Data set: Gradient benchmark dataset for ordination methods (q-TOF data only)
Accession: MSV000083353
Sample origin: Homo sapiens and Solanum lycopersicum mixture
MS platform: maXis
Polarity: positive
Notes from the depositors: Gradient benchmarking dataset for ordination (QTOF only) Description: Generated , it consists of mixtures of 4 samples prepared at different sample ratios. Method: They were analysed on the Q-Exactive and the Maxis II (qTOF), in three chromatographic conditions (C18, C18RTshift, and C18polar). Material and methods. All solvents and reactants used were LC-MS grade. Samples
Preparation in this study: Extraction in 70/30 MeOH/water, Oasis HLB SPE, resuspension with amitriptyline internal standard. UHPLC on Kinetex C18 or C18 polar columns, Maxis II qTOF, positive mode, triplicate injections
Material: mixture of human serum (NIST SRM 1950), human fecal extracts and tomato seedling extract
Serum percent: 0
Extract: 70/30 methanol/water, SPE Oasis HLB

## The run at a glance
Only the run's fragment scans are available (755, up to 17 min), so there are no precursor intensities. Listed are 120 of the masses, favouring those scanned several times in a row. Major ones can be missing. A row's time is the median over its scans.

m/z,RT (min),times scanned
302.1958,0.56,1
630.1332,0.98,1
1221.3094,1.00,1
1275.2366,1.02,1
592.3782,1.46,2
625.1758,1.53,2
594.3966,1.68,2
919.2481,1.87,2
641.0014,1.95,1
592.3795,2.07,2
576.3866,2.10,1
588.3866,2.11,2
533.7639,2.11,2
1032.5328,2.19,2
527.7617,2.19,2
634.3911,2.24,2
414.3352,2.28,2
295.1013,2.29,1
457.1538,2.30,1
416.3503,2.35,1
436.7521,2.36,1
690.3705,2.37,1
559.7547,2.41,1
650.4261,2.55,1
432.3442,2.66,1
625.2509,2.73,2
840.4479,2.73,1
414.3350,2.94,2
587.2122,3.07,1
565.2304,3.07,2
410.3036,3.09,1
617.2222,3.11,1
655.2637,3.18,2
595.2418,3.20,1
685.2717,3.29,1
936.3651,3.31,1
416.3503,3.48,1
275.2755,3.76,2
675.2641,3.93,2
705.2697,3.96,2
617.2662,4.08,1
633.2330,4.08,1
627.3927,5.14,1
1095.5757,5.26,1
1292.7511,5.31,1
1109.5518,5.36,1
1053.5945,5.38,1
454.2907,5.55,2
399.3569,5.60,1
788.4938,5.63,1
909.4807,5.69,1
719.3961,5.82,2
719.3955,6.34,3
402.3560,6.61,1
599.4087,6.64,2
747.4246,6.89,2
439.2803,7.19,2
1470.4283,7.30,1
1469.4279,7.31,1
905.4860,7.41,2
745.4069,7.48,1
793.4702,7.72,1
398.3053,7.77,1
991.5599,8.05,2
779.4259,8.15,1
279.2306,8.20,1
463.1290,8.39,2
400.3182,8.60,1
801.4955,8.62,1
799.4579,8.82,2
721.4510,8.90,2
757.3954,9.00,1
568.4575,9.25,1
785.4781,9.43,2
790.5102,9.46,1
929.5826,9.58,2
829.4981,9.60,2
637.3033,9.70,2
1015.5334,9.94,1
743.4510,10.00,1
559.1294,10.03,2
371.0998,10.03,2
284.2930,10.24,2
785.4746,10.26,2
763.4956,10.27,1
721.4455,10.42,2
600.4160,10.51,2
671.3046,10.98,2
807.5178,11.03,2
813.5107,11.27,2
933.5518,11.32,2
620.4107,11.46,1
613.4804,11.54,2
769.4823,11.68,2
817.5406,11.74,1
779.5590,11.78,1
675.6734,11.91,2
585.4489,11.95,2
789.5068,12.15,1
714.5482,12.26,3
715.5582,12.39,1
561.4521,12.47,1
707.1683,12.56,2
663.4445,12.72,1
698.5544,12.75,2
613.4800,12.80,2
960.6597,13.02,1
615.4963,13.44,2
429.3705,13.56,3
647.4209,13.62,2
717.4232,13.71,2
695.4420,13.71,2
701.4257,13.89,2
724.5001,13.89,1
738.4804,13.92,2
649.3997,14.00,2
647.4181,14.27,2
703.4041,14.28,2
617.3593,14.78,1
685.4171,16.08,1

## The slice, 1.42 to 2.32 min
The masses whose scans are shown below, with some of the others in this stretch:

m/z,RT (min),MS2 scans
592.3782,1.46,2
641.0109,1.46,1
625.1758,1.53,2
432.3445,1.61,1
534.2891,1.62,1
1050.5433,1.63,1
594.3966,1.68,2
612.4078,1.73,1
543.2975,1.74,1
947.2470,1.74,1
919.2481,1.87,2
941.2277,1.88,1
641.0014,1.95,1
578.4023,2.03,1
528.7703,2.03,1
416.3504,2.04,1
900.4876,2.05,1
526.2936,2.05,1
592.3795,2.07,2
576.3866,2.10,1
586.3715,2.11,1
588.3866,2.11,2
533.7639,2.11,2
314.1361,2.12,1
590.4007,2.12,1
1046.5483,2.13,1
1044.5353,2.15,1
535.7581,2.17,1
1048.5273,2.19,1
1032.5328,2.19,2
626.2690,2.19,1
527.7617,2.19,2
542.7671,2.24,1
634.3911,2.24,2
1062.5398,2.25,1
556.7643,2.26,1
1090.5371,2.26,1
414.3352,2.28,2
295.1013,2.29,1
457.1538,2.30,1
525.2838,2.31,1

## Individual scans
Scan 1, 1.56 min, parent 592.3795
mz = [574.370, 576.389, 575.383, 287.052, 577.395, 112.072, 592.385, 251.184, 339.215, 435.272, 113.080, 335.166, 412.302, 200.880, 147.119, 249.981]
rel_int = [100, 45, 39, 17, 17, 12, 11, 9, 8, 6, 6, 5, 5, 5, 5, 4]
Tentative composition C33H54NO8+. A better scan would help confirm this.

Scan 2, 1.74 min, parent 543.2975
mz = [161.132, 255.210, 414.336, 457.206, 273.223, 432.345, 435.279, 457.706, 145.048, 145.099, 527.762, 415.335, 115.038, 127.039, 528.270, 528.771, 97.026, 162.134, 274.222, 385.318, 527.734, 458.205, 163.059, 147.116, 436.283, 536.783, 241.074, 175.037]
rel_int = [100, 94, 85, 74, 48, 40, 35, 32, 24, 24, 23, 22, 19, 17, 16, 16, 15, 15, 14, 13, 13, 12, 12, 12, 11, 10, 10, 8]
By mass alone: 163.059 C6H11O5+, 147.116 C11H15+, 115.038 C5H7O3+. Formula: undetermined. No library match.

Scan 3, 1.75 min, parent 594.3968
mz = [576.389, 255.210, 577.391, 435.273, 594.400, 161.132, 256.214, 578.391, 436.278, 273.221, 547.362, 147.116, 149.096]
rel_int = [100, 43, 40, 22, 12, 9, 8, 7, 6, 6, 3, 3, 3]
Ion formula C33H56NO8+; adduct and structure open.

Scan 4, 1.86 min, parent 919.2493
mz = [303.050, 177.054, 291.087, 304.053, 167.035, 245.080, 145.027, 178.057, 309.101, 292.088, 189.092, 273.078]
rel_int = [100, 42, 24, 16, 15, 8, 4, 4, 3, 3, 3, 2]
Tentative composition C42H47O23+. Another ion of the same compound would help confirm this.

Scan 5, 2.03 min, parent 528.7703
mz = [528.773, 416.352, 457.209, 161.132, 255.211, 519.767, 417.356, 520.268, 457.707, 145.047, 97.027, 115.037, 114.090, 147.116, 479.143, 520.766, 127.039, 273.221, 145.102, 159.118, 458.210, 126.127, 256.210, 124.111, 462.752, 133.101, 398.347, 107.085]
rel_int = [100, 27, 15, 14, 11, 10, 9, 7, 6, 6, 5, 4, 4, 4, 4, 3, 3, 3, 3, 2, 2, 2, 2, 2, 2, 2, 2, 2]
By mass alone: 147.116 C11H15+, 133.101 C10H13+, 126.127 C8H16N+, 124.111 C8H14N+, 114.090 C6H12NO+, 107.085 C8H11+. Formula: undetermined. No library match.

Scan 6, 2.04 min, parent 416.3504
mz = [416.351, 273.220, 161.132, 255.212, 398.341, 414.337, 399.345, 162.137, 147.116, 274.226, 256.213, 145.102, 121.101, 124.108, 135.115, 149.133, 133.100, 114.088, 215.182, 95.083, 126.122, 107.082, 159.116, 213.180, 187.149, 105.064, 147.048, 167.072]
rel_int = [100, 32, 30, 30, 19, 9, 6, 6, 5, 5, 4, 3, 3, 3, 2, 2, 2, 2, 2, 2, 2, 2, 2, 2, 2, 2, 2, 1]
Ion formula C27H46NO2+; adduct and structure open. A better scan would help confirm this.

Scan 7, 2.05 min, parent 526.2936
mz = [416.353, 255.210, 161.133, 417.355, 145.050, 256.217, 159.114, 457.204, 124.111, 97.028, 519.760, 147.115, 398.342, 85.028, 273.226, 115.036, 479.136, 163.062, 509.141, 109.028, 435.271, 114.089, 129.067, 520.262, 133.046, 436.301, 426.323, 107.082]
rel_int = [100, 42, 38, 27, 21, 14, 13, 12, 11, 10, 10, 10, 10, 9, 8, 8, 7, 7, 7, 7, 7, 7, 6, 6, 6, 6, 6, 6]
By mass alone: 145.050 C7H5N4+, 124.111 C8H14N+, 109.028 C6H5O2+, 97.028 C5H5O2+, 85.028 C4H5O2+. Formula: undetermined. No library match.

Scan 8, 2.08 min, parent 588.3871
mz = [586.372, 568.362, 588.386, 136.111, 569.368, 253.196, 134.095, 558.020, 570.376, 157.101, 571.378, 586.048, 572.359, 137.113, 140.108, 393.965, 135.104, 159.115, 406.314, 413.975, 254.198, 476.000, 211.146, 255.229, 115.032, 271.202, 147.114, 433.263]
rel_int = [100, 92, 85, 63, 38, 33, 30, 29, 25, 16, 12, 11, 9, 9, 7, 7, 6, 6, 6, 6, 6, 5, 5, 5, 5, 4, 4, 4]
Neutral losses: H2O to 570.376. By mass alone: 136.111 C9H14N+, 134.095 C9H12N+. Formula: undetermined. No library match.

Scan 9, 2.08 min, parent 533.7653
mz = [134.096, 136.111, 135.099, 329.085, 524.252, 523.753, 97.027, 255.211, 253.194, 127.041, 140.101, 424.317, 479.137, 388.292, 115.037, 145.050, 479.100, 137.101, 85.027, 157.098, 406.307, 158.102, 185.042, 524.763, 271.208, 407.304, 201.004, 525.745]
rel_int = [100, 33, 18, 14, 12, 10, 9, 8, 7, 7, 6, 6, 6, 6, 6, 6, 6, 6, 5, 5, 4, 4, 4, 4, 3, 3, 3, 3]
By mass alone: 145.050 C7H5N4+, 134.096 C9H12N+. Formula: undetermined. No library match.

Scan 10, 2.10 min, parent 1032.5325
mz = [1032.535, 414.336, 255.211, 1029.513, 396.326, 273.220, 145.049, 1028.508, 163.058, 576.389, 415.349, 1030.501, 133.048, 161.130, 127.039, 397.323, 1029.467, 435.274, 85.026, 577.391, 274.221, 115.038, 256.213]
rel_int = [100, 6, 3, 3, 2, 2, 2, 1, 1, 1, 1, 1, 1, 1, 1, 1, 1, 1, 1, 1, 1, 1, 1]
Ion formula C50H82NO21+; adduct and structure open. A better scan would help confirm this.

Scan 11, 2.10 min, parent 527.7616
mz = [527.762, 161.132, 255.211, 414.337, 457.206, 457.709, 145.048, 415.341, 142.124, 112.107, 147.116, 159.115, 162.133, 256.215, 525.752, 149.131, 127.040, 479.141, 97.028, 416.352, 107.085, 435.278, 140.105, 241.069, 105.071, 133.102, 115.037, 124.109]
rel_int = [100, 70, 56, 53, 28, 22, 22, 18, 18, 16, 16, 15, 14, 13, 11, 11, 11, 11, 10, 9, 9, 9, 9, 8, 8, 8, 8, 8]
By mass alone: 161.132 C12H17+, 149.131 C11H17+, 147.116 C11H15+, 107.085 C8H11+, 97.028 C5H5O2+. Formula: undetermined. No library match.

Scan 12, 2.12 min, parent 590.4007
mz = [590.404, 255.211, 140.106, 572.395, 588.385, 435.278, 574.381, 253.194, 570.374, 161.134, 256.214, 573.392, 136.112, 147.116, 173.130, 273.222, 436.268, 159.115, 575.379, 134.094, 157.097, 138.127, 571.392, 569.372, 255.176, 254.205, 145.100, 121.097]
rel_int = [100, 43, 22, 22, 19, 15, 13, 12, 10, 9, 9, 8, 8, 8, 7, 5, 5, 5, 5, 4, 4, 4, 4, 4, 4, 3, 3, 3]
By mass alone: 147.116 C11H15+, 140.106 C8H14NO+, 138.127 C9H16N+. Formula: undetermined. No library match.

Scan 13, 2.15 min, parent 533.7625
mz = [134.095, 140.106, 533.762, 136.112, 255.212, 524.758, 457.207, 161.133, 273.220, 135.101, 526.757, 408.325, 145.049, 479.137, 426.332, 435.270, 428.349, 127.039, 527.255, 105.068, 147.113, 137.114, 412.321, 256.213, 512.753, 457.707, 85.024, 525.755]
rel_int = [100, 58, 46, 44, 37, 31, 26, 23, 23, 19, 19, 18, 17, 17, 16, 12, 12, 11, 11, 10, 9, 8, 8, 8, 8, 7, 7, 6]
By mass alone: 140.106 C8H14NO+, 134.095 C9H12N+. Formula: undetermined. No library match.

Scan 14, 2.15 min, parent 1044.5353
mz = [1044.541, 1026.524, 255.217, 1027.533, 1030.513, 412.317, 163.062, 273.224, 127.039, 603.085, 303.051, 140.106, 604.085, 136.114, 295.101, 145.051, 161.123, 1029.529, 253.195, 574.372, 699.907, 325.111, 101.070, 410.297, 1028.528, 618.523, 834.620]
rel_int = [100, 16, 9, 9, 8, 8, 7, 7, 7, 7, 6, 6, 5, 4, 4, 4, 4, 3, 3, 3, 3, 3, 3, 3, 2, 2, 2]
Neutral losses: H2O to 1026.524. By mass alone: 140.106 C8H14NO+. Formula: undetermined. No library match.

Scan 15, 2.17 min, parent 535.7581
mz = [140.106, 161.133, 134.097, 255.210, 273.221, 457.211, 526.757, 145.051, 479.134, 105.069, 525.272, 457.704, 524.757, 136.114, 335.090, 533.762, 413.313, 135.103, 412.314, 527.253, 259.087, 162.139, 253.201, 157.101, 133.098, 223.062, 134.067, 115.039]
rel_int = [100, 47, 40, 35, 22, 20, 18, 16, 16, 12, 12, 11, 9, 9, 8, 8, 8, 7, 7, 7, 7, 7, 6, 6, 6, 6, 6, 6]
By mass alone: 140.106 C8H14NO+, 105.069 C8H9+. Formula: undetermined. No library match.

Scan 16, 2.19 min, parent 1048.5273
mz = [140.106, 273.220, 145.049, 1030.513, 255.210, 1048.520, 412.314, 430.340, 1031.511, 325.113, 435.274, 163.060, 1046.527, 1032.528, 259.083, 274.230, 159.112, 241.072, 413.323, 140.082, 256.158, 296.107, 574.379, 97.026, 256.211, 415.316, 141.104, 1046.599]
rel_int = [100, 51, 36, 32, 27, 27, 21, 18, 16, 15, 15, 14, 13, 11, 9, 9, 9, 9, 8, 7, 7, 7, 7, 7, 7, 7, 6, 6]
Tentative composition C50H82NO22+.
Peaks: 145.049: C6H9O4+ | 163.060: C6H11O5+ | 255.210: C19H27+ | 273.220: C19H29O+ | 325.113: C15H19NO7+• | 413.323: C24H45O5+ | 435.274: C28H37NO3+• | 1030.513: C50H80NO21+ loss of H2O | 1048.520: C50H82NO22+ precursor

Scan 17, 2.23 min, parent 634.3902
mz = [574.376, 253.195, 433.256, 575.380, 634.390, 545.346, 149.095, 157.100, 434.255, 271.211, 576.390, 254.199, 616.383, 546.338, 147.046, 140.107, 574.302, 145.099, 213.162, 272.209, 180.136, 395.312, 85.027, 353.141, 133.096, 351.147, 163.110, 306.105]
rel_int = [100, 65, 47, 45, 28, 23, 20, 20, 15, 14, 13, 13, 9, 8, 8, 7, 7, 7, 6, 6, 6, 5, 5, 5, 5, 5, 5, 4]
By mass alone: 157.100 C12H13+, 149.095 C10H13O+, 133.096 C5H13N2O2+. Formula: undetermined. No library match.

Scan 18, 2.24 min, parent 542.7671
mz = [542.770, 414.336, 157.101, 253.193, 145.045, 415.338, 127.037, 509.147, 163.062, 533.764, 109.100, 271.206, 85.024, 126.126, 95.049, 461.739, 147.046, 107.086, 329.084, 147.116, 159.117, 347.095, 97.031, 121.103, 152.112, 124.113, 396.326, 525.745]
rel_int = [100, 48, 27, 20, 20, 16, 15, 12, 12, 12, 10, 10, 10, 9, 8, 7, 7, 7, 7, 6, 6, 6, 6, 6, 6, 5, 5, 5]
By mass alone: 157.101 C12H13+, 147.116 C11H15+, 109.100 C8H13+. Formula: undetermined. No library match.

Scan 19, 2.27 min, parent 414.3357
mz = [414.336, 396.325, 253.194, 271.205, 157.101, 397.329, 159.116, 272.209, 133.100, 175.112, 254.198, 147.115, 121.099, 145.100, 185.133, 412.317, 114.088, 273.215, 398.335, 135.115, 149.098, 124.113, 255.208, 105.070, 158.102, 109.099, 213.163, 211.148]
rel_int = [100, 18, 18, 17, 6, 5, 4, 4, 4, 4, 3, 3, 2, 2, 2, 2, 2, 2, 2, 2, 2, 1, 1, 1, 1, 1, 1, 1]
Ion formula C27H44NO2+; adduct and structure open. May be an in-source fragment.

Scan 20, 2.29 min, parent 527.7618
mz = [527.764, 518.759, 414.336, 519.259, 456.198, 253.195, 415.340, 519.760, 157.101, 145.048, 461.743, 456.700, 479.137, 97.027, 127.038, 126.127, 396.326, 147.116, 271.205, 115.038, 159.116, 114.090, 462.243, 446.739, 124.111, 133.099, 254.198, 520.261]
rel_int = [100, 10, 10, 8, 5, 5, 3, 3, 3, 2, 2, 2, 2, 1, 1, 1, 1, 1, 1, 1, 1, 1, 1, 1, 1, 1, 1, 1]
By mass alone: 159.116 C12H15+, 157.101 C12H13+, 147.116 C11H15+, 145.048 C6H9O4+, 127.038 C6H7O3+, 126.127 C8H16N+, 124.111 C8H14N+. Formula: undetermined. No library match.

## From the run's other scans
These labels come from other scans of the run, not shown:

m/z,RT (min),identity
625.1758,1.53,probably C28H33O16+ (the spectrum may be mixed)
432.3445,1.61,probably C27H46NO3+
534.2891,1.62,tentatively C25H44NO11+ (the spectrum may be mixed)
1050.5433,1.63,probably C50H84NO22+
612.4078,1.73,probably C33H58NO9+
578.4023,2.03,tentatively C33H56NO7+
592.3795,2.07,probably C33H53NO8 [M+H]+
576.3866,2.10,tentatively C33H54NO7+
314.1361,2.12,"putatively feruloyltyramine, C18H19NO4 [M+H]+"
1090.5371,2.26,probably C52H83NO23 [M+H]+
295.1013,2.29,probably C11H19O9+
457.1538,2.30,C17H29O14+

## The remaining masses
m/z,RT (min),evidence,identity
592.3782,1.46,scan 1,tentatively C33H54NO8+
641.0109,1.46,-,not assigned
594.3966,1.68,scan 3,probably C33H56NO8+
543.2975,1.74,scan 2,not assigned
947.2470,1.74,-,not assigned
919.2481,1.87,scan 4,tentatively C42H47O23+
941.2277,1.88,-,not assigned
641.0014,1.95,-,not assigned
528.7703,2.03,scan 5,not assigned
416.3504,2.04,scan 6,probably C27H46NO2+
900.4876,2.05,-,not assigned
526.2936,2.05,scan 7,not assigned
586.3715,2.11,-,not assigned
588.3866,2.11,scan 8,not assigned
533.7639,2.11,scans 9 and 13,not assigned
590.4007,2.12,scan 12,not assigned
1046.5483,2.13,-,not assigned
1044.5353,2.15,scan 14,not assigned
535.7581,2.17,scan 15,not assigned
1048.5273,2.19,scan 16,tentatively C50H82NO22+
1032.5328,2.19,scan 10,probably C50H82NO21+
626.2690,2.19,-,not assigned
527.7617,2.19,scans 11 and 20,not assigned
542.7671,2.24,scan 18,not assigned
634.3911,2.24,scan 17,not assigned
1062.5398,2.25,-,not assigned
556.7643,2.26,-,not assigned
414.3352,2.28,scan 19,probably C27H44NO2+
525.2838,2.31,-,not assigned